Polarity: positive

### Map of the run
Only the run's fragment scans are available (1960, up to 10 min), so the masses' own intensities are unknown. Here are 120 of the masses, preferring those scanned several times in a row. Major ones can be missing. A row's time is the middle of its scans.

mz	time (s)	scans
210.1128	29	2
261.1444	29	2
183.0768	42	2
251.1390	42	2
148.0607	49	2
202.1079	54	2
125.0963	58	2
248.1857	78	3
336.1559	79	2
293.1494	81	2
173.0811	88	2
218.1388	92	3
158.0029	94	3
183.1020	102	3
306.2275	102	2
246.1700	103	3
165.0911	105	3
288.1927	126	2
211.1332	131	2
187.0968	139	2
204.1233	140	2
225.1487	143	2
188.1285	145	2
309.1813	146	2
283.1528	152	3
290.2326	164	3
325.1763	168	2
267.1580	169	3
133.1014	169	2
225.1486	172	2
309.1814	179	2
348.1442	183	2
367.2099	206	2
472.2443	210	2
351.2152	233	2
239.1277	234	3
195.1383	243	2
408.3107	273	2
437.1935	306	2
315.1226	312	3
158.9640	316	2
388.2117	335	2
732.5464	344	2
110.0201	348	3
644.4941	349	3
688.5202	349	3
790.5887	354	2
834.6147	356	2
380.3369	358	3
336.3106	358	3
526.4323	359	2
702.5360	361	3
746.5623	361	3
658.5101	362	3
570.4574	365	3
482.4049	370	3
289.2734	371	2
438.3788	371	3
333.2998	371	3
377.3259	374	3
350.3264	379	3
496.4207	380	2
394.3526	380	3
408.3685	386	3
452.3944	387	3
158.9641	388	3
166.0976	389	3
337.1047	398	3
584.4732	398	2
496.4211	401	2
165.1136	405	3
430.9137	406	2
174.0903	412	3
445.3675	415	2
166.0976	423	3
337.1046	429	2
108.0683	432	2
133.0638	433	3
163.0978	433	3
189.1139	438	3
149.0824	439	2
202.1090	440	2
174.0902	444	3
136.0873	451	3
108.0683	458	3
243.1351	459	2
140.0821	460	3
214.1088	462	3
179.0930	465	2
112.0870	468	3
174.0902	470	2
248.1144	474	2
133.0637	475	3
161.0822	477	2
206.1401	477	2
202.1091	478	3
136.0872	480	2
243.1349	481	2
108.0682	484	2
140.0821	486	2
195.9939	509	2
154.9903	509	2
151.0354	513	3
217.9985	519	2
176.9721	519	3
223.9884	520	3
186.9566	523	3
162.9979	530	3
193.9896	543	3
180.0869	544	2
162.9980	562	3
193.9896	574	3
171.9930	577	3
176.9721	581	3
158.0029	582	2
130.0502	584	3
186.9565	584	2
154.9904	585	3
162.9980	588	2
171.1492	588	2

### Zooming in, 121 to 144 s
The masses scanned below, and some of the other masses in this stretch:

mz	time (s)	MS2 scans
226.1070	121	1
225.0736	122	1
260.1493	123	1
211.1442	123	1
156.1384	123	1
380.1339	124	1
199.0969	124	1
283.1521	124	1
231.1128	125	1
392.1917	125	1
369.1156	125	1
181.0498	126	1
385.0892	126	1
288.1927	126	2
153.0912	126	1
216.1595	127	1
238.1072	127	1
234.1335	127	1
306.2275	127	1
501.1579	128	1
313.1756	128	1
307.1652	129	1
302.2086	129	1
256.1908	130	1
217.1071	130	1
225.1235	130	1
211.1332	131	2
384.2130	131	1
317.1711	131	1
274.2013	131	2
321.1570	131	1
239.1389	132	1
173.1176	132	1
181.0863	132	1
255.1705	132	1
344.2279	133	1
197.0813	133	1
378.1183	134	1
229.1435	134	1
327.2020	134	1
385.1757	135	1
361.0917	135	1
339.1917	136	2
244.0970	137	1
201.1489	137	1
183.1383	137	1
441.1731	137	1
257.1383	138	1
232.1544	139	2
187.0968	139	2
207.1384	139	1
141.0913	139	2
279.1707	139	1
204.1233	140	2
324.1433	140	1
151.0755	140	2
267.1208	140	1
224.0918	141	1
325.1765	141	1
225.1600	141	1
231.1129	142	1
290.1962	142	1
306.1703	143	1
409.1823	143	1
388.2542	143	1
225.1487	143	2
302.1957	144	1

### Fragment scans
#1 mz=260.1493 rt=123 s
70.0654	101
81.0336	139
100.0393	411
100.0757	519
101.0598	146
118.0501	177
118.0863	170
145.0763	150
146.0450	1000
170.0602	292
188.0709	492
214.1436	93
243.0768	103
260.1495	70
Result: C12H22NO5+; most likely C12H21NO5 as [M+H]+. No structure assigned. Likely class: Carboxylic acids and derivatives.
Annotated peaks: 70.0654: C4H8N+; 81.0336: C5H5O+; 100.0393: C4H6NO2+; 100.0757: C5H10NO+; 101.0598: C5H9O2+; 118.0501: C4H8NO3+; 118.0863: C5H12NO2+; 146.0450: C5H8NO4+; 214.1436: C11H20NO3+ (CH2O2 lost); 260.1495: C12H22NO5+ precursor

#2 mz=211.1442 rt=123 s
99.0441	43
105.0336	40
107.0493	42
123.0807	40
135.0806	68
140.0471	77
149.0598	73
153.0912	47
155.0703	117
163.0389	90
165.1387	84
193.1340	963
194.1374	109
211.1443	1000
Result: C11H19N2O2+; most likely C11H18N2O2 as [M+H]+. No structure assigned.
Structure candidates for C11H18N2O2 [M+H]+, most likely first: 8-(1H-imidazol-5-yl)octanoic acid, O=C(O)CCCCCCCc1cnc[nH]1 (0.35); something else (0.65)
Annotated peaks: 99.0441: C5H7O2+; 105.0336: C7H5O+; 107.0493: C7H7O+; 123.0807: C8H11O+ (C3H8N2O lost); 135.0806: C9H11O+ (C2H8N2O lost); 153.0912: C9H13O2+ (C2H6N2 lost); 165.1387: C10H17N2+ (CH2O2 lost); 193.1340: C11H17N2O+ (H2O lost); 211.1443: C11H19N2O2+ precursor

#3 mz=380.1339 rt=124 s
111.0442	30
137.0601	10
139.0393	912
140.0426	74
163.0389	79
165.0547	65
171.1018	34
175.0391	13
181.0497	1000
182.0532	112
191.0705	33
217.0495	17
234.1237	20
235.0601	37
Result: C18H22NO8+; most likely C18H18O8 as [M+NH4]+. No structure assigned.
Annotated peaks: 139.0393: C7H7O3+; 163.0389: C9H7O3+; 165.0547: C9H9O3+; 181.0497: C9H9O4+

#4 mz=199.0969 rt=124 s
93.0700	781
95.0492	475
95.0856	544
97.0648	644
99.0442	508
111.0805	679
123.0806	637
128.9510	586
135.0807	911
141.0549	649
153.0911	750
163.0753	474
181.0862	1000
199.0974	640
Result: The ion is C10H15O4+.
Annotated peaks: 93.0700: C7H9+; 95.0492: C6H7O+; 95.0856: C7H11+; 97.0648: C6H9O+; 99.0442: C5H7O2+; 111.0805: C7H11O+ (C3H4O3 lost); 123.0806: C8H11O+ (C2H4O3 lost); 135.0807: C9H11O+ (CH2O2 + H2O lost); 141.0549: C7H9O3+ (C3H6O lost); 153.0911: C9H13O2+ (CH2O2 lost); 163.0753: C10H11O2+ (2 H2O lost); 181.0862: C10H13O3+ (H2O lost); 199.0974: C10H15O4+ precursor

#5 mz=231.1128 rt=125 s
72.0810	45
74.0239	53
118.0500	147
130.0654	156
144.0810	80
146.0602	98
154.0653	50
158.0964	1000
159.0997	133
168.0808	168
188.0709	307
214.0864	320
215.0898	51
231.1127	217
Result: Putatively Tetrahydroharman-3-carboxylic acid (C13H14N2O2, [M+H]+): CC1NC(C(=O)O)Cc2c1[nH]c1ccccc21. Class: Harmala alkaloids.
Annotated peaks: 74.0239: C2H4NO2+; 130.0654: C9H8N+ indolylmethyl (quinolinium); 144.0810: C10H10N+ (C3H5NO2 lost); 146.0602: C9H8NO+ (C4H7NO lost); 154.0653: C11H8N+ (C2H7NO2 lost); 158.0964: C11H12N+ (C2H3NO2 lost); 168.0808: C12H10N+ (CH5NO2 lost); 188.0709: C11H10NO2+ (C2H5N lost); 214.0864: C13H12NO2+ (NH3 lost); 231.1127: C13H15N2O2+ precursor

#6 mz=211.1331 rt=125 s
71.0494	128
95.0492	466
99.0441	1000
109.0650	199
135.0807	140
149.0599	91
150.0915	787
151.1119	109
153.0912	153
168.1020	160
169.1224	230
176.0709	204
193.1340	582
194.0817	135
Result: C12H19O3+; most likely C12H18O3 as [M+H]+. No structure assigned.
Annotated peaks: 71.0494: C4H7O+; 95.0492: C6H7O+; 99.0441: C5H7O2+; 109.0650: C7H9O+; 135.0807: C9H11O+ (C3H8O2 lost); 149.0599: C9H9O2+; 151.1119: C10H15O+ (C2H4O2 lost); 153.0912: C9H13O2+ (C3H6O lost); 169.1224: C10H17O2+ (C2H2O lost)

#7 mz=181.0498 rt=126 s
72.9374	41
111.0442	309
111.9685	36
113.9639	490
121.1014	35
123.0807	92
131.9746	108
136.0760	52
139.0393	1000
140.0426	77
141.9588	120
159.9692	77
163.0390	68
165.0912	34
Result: C9H9O4+; most likely C9H8O4 as [M+H]+. No structure assigned.
Annotated peaks: 111.0442: C6H7O2+ (C3H2O2 lost); 139.0393: C7H7O3+ (C2H2O lost); 163.0390: C9H7O3+ (H2O lost)

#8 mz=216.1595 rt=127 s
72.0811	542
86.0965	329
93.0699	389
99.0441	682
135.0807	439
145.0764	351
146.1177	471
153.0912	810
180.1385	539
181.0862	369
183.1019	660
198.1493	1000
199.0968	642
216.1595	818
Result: C11H22NO3+; most likely C11H21NO3 as [M+H]+. No structure assigned.
Annotated peaks: 72.0811: C4H10N+; 86.0965: C5H12N+; 93.0699: C7H9+; 99.0441: C5H7O2+; 135.0807: C9H11O+; 146.1177: C7H16NO2+ (C4H6O lost); 153.0912: C9H13O2+; 180.1385: C11H18NO+ (2 H2O lost); 198.1493: C11H20NO2+ (H2O lost); 216.1595: C11H22NO3+ precursor

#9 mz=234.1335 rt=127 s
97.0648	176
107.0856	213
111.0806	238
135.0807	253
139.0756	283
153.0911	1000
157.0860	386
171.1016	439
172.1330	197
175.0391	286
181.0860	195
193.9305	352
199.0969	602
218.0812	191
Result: C10H20NO5+; most likely C10H16O5 as [M+NH4]+. No structure assigned.
Annotated peaks: 97.0648: C6H9O+; 107.0856: C8H11+; 111.0806: C7H11O+; 135.0807: C9H11O+; 139.0756: C8H11O2+; 153.0911: C9H13O2+; 157.0860: C8H13O3+ (C2H7NO2 lost); 171.1016: C9H15O3+ (CH5NO2 lost); 172.1330: C9H18NO2+ (CH2O3 lost); 181.0860: C10H13O3+ (2 H2O + NH3 lost); 199.0969: C10H15O4+ (H2O + NH3 lost)

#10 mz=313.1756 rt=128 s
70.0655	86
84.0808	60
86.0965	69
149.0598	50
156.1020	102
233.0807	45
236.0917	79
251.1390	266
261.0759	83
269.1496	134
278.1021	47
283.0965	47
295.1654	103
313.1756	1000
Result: Ion formula probably C15H25N2O5+.
Annotated peaks: 70.0655: C4H8N+; 84.0808: C5H10N+; 86.0965: C5H12N+; 149.0598: C9H9O2+; 156.1020: C8H14NO2+; 236.0917: C12H14NO4+; 251.1390: C13H19N2O3+ (C2H6O2 lost); 269.1496: C13H21N2O4+ (C2H4O lost); 295.1654: C15H23N2O4+ (H2O lost); 313.1756: C15H25N2O5+ precursor

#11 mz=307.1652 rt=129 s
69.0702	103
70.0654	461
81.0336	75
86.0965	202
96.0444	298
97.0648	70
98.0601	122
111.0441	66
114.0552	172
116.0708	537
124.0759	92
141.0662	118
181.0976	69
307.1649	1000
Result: The ion is C16H23N2O4+. Likely class: Carboxylic acids and derivatives.
Annotated peaks: 69.0702: C5H9+; 70.0654: C4H8N+; 81.0336: C5H5O+; 86.0965: C5H12N+; 96.0444: C5H6NO+; 97.0648: C6H9O+; 98.0601: C5H8NO+; 111.0441: C6H7O2+; 114.0552: C5H8NO2+; 116.0708: C5H10NO2+; 124.0759: C7H10NO+; 141.0662: C6H9N2O2+; 181.0976: C9H13N2O2+; 307.1649: C16H23N2O4+ precursor

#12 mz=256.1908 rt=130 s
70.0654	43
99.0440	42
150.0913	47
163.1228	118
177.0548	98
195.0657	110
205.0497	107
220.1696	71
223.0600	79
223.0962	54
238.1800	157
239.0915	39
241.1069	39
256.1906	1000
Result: Ion formula probably C14H26NO3+. This scan alone may not settle the call.

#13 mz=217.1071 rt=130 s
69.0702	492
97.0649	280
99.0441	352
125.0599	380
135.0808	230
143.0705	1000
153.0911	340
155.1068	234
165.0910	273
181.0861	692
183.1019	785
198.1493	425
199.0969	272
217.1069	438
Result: Appears at about the same time as scan 9, and the two masses fit one molecule, C10H16O5, as [M+NH4]+ there and [M+H]+ here. That would make the ion C10H17O5+.
Annotated peaks: 69.0702: C5H9+; 97.0649: C6H9O+; 99.0441: C5H7O2+; 125.0599: C7H9O2+ (C3H8O3 lost); 135.0808: C9H11O+; 143.0705: C7H11O3+ (C3H6O2 lost); 153.0911: C9H13O2+ (CH2O2 + H2O lost); 155.1068: C9H15O2+ (CH2O3 lost); 181.0861: C10H13O3+ (2 H2O lost); 199.0969: C10H15O4+ (H2O lost); 217.1069: C10H17O5+ precursor

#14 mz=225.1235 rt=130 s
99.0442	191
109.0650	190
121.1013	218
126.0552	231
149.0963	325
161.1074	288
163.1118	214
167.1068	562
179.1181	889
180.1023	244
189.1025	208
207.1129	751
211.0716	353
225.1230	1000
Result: C11H17N2O3+; most likely C11H16N2O3 as [M+H]+. No structure assigned.
Annotated peaks: 99.0442: C5H7O2+; 109.0650: C7H9O+; 121.1013: C9H13+; 126.0552: C6H8NO2+ (C5H9NO lost); 149.0963: C10H13O+ (CH4N2O2 lost); 161.1074: C10H13N2+ (CH2O2 + H2O lost); 167.1068: C10H15O2+ (CH2N2O lost); 179.1181: C10H15N2O+ (CH2O2 lost); 180.1023: C10H14NO2+ (CH3NO lost); 189.1025: C11H13N2O+ (2 H2O lost); 207.1129: C11H15N2O2+ (H2O lost); 225.1230: C11H17N2O3+ precursor

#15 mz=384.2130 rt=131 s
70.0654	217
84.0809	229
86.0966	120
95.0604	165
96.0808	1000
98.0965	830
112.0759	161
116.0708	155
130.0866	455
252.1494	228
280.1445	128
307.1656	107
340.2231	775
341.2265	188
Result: Precursor loses CO2 to 340.2231. Formula candidates: C18H30N3O6+ 0.67. The first would be C18H29N3O6 as [M+H]+. If C18H30N3O6+: peaks explained: 340.2231 C17H30N3O4+, 307.1656 C16H23N2O4+, 280.1445 C17H18N3O+, 252.1494 C16H18N3+, 130.0866 C6H12NO2+, 116.0708 C5H10NO2+, 112.0759 C6H10NO+, 98.0965 C6H12N+, 96.0808 C6H10N+, 95.0604 C5H7N2+, 86.0966 C5H12N+, 84.0809 C5H10N+, 70.0654 C4H8N+. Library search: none.

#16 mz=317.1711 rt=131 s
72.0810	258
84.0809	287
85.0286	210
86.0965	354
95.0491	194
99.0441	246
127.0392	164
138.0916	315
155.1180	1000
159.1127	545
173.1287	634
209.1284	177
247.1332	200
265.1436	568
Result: Ion formula probably C14H25N2O6+.
Annotated peaks: 72.0810: C4H10N+; 84.0809: C5H10N+; 85.0286: C4H5O2+; 86.0965: C5H12N+; 95.0491: C6H7O+; 99.0441: C5H7O2+; 127.0392: C6H7O3+; 138.0916: C8H12NO+; 155.1180: C8H15N2O+; 159.1127: C7H15N2O2+; 173.1287: C8H17N2O2+; 209.1284: C11H17N2O2+

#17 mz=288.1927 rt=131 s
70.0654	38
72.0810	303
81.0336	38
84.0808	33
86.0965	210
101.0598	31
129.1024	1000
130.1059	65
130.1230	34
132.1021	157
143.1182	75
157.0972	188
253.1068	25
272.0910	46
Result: C13H26N3O4+; most likely C13H25N3O4 as [M+H]+. No structure assigned. Likely class: Carboxylic acids and derivatives.
Structure candidates for C13H25N3O4 [M+H]+, most likely first: Gly-Val-Leu, CC(C)CC(NC(=O)C(NC(=O)CN)C(C)C)C(=O)O (0.32); Gly-Val-Ile, CCC(C)C(NC(=O)C(NC(=O)CN)C(C)C)C(=O)O (0.07); something else (0.61)
Annotated peaks: 72.0810: C4H10N+; 86.0965: C5H12N+; 129.1024: C6H13N2O+; 132.1021: C6H14NO2+; 143.1182: C7H15N2O+; 157.0972: C7H13N2O2+

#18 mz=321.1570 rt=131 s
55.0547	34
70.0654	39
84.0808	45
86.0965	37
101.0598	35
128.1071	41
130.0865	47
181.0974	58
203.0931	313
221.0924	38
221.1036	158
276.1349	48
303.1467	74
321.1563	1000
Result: Precursor loses H2O to 303.1467, CH3NO to 276.1349. Small ions: 130.0865 C6H12NO2+, 128.1071 C7H14NO+, 101.0598 C5H9O2+, 86.0965 C5H12N+, 84.0808 C5H10N+, 70.0654 C4H8N+, 55.0547 C4H7+. No formula scored well. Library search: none.

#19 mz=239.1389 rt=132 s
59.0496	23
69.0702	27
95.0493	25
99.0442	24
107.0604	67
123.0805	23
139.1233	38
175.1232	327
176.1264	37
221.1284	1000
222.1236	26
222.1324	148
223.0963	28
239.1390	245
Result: The ion is C12H19N2O3+.
Annotated peaks: 107.0604: C6H7N2+; 175.1232: C11H15N2+ (CH2O2 + H2O lost); 221.1284: C12H17N2O2+ (H2O lost); 239.1390: C12H19N2O3+ precursor

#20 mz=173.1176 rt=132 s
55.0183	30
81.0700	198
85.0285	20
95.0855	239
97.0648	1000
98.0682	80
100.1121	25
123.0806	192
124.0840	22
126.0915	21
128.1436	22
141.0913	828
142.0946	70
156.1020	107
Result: C9H17O3+; most likely C9H16O3 as [M+H]+. No structure assigned.
Structure candidates for C9H16O3 [M+H]+, most likely first: methyl 3-(oxan-3-yl)propanoate, COC(=O)CCC1CCCOC1 (0.11); something else (0.89)
Annotated peaks: 81.0700: C6H9+ (C3H8O3 lost); 95.0855: C7H11+ (C2H6O3 lost); 97.0648: C6H9O+ (C3H8O2 lost); 123.0806: C8H11O+; 141.0913: C8H13O2+ (CH4O lost)

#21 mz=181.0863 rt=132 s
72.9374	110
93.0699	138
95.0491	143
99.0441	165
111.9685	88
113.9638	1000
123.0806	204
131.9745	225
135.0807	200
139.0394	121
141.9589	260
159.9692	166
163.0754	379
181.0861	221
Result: The ion is C10H13O3+. Much of the strong signal is not assigned to this ion.

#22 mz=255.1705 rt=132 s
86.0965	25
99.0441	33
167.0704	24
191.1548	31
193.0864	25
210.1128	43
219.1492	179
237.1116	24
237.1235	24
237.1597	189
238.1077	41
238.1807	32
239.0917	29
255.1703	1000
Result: Ion formula probably C13H23N2O3+.
Annotated peaks: 86.0965: C5H12N+; 99.0441: C5H7O2+; 167.0704: C9H11O3+ (C4H12N2 lost); 191.1548: C12H19N2+ (CH2O2 + H2O lost); 210.1128: C11H16NO3+ (C2H7N lost); 219.1492: C13H19N2O+ (2 H2O lost); 237.1597: C13H21N2O2+ (H2O lost); 255.1703: C13H23N2O3+ precursor

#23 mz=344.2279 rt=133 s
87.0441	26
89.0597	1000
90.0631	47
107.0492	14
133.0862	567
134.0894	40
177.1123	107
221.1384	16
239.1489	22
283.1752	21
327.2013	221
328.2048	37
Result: [M+NH4]+ of C14H30O8: heptaethylene glycol, OCCOCCOCCOCCOCCOCCOCCO. Likely class: Organooxygen compounds.
Structure candidates for C14H30O8 [M+NH4]+, most likely first: heptaethylene glycol, OCCOCCOCCOCCOCCOCCOCCO (0.96); something else (0.04)
Annotated peaks: 89.0597: C4H9O2+ (piece *CCOCCO); 133.0862: C6H13O3+ (piece *CCOCCOCCO); 177.1123: C8H17O4+ (piece *CCOCCOCCOCCO); 327.2013: C14H31O8+ (NH3 lost)

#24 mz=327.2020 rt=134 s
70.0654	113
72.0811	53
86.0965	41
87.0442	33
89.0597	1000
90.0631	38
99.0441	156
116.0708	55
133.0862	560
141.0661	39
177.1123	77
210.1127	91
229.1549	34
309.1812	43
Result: Comes out with scan 23, and the two masses fit one molecule, C14H30O8, as [M+NH4]+ there and [M+H]+ here. From this scan alone: Small ions: 133.0862 C6H13O3+, 116.0708 C5H10NO2+, 99.0441 C5H7O2+, 89.0597 C4H9O2+, 72.0811 C4H10N+, 70.0654 C4H8N+. Commonly read as 133.0862 (polyethylene glycol unit), 89.0597 (polyethylene glycol unit), though other structures fit. No formula scored well. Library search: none.

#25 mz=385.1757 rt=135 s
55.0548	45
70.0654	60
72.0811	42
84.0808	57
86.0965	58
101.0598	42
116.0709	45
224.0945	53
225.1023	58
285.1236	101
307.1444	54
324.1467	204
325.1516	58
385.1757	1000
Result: Ion formula probably C21H25N2O5+. This scan alone may not settle the call.
Annotated peaks: 55.0548: C4H7+; 70.0654: C4H8N+; 72.0811: C4H10N+; 84.0808: C5H10N+; 86.0965: C5H12N+; 101.0598: C5H9O2+; 116.0709: C5H10NO2+; 224.0945: C14H12N2O+•; 225.1023: C14H13N2O+; 285.1236: C16H17N2O3+; 307.1444: C19H19N2O2+ (C2H6O3 lost); 324.1467: C19H20N2O3+•; 385.1757: C21H25N2O5+ precursor

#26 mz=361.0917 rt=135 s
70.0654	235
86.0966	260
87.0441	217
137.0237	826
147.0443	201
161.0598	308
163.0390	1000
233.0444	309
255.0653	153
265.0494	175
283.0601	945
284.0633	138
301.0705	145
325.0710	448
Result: Precursor loses 2 H2O to 325.0710, C2H4O2 to 301.0705. Small ions: 87.0441 C4H7O2+, 86.0966 C5H12N+, 70.0654 C4H8N+. Commonly read as 86.0966 (leucine or isoleucine immonium), 70.0654 (proline immonium), though other structures fit. No formula scored well. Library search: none.

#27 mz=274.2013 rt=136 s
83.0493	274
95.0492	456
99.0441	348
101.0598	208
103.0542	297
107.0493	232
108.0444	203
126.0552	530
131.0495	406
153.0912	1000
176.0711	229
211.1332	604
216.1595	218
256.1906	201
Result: Ion formula probably C14H28NO4+. This scan alone may not settle the call.
Annotated peaks: 83.0493: C5H7O+; 95.0492: C6H7O+; 99.0441: C5H7O2+; 101.0598: C5H9O2+; 103.0542: C8H7+; 107.0493: C7H7O+; 108.0444: C6H6NO+; 126.0552: C6H8NO2+; 131.0495: C9H7O+; 211.1332: C12H19O3+; 216.1595: C11H22NO3+ (C3H6O lost); 256.1906: C14H26NO3+ (H2O lost)

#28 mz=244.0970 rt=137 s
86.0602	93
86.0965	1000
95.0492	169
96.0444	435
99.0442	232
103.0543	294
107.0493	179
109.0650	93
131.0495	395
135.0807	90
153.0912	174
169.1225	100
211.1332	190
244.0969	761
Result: Ion formula probably C14H14NO3+.
Structure candidates for C14H14NO3 [M]+, most likely first: 2-(3-hydroxypyridin-1-ium-1-yl)-3-phenylpropanoate, O=C(O)C(Cc1ccccc1)[n+]1cccc(O)c1 (0.38); something else (0.62)
Annotated peaks: 86.0602: C4H8NO+; 95.0492: C6H7O+; 96.0444: C5H6NO+; 99.0442: C5H7O2+; 103.0543: C8H7+; 107.0493: C7H7O+; 109.0650: C7H9O+; 131.0495: C9H7O+; 135.0807: C9H11O+; 244.0969: C14H14NO3+ precursor

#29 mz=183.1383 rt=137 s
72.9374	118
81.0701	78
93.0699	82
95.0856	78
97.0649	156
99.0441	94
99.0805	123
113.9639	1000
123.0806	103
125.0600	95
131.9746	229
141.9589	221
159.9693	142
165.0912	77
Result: The ion is C11H19O2+. This scan alone may not settle the call. Much of the strong signal is not assigned to this ion.

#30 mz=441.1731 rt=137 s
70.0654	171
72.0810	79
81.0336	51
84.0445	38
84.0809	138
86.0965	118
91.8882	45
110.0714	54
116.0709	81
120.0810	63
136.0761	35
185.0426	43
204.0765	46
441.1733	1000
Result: Small ions: 136.0761 C8H10NO+, 120.0810 C8H10N+, 116.0709 C5H10NO2+, 110.0714 C5H8N3+, 86.0965 C5H12N+, 84.0809 C5H10N+, 84.0445 C4H6NO+, 81.0336 C5H5O+, 72.0810 C4H10N+, 70.0654 C4H8N+. Commonly read as 136.0761 (tyrosine immonium), 120.0810 (phenylalanine immonium), 110.0714 (histidine immonium), though other structures fit. Formula candidates: C17H25N6O8+ 0.25. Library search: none.

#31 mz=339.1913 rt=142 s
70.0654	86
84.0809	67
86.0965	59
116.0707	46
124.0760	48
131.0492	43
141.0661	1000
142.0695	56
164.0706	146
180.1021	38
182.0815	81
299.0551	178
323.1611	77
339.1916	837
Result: Ion formula probably C17H27N2O5+. This scan alone may not settle the call.
Annotated peaks: 70.0654: C4H8N+; 84.0809: C5H10N+; 86.0965: C5H12N+; 116.0707: C5H10NO2+; 124.0760: C7H10NO+; 131.0492: C9H7O+; 141.0661: C6H9N2O2+; 164.0706: C9H10NO2+; 182.0815: C9H12NO3+; 323.1611: C16H23N2O5+ (CH4 lost); 339.1916: C17H27N2O5+ precursor

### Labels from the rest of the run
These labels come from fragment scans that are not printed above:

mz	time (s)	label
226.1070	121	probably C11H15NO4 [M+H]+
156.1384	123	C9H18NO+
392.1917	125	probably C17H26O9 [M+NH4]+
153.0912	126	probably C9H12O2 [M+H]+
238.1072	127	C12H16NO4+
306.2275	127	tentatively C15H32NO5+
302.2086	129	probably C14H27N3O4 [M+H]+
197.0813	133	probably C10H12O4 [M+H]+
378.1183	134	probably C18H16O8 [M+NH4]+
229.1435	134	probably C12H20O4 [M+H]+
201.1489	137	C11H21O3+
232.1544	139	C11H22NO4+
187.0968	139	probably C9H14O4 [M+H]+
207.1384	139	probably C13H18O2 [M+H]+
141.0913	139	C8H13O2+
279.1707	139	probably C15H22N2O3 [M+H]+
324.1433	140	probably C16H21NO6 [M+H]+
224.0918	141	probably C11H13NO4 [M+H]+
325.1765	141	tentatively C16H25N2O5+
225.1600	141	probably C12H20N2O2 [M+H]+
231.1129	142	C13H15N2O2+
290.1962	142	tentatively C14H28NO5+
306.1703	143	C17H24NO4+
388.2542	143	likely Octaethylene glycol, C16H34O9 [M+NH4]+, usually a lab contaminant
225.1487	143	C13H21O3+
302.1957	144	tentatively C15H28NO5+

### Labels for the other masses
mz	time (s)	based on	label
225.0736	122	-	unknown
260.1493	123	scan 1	probably C12H21NO5 [M+H]+
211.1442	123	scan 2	probably C11H18N2O2 [M+H]+
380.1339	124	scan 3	probably C18H18O8 [M+NH4]+
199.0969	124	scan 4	C10H15O4+
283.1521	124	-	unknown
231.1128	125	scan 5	putatively Tetrahydroharman-3-carboxylic acid, C13H14N2O2 [M+H]+
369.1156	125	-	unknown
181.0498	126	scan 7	probably C9H8O4 [M+H]+
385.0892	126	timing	probably [M+Na]+ of the molecule that gives 380.1339 (C18H18O8)
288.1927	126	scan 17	probably C13H25N3O4 [M+H]+
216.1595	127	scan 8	probably C11H21NO3 [M+H]+
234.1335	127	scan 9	probably C10H16O5 [M+NH4]+
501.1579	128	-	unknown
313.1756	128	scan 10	tentatively C15H25N2O5+
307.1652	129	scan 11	C16H23N2O4+
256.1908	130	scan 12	tentatively C14H26NO3+
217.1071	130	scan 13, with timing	probably [M+H]+ of the molecule that gives 234.1335 (C10H16O5)
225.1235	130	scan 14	probably C11H16N2O3 [M+H]+
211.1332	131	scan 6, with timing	probably [M+H-H2O]+ of the molecule that gives 229.1435 (C12H20O4)
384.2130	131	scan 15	unknown
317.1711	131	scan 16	tentatively C14H25N2O6+
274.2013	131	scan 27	tentatively C14H28NO4+
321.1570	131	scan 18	unknown
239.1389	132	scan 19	C12H19N2O3+
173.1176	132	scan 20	probably C9H16O3 [M+H]+
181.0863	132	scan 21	probably C10H13O3+ (the spectrum may be mixed)
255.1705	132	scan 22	tentatively C13H23N2O3+
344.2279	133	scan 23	heptaethylene glycol, C14H30O8 [M+NH4]+, usually a lab contaminant
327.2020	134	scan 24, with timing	probably [M+H]+ of the molecule that gives 344.2279 (heptaethylene glycol), usually a lab contaminant
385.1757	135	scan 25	tentatively C21H25N2O5+
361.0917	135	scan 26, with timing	probably [M+H]+ of the molecule that gives 378.1183 (C18H16O8)
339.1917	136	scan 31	tentatively C17H27N2O5+
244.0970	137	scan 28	tentatively C14H14NO3+
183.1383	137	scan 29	probably C11H19O2+ (the spectrum may be mixed)
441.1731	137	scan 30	unknown
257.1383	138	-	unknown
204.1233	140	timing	probably [M+NH4]+ of the molecule that gives 187.0968 (C9H14O4)
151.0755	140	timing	probably [M+H-2H2O]+ of the molecule that gives 187.0968 (C9H14O4)
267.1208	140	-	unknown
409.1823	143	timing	probably [M+K]+ of the molecule that gives 388.2542 (likely Octaethylene glycol), usually a lab contaminant

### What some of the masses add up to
- At 124 s, 2 masses probably come from one molecule, C18H18O8: 380.1339 [M+NH4]+ and 385.0892 [M+Na]+.
- At 127 s, 2 masses probably come from one molecule, C10H16O5: 234.1335 [M+NH4]+ and 217.1071 [M+H]+.
- At 133 s, 2 masses probably come from one molecule, heptaethylene glycol (C14H30O8), usually a lab contaminant: 344.2279 [M+NH4]+ and 327.2020 [M+H]+.
- At 134 s, 2 masses probably come from one molecule, C18H16O8: 378.1183 [M+NH4]+ and 361.0917 [M+H]+.
- At 134 s, 2 masses probably come from one molecule, C12H20O4: 229.1435 [M+H]+ and 211.1332 [M+H-H2O]+.
- At 139 s, 3 masses probably come from one molecule, C9H14O4: 187.0968 [M+H]+, 204.1233 [M+NH4]+ and 151.0755 [M+H-2H2O]+.
- At 143 s, 2 masses probably come from one molecule, likely Octaethylene glycol (C16H34O9), usually a lab contaminant: 388.2542 [M+NH4]+ and 409.1823 [M+K]+.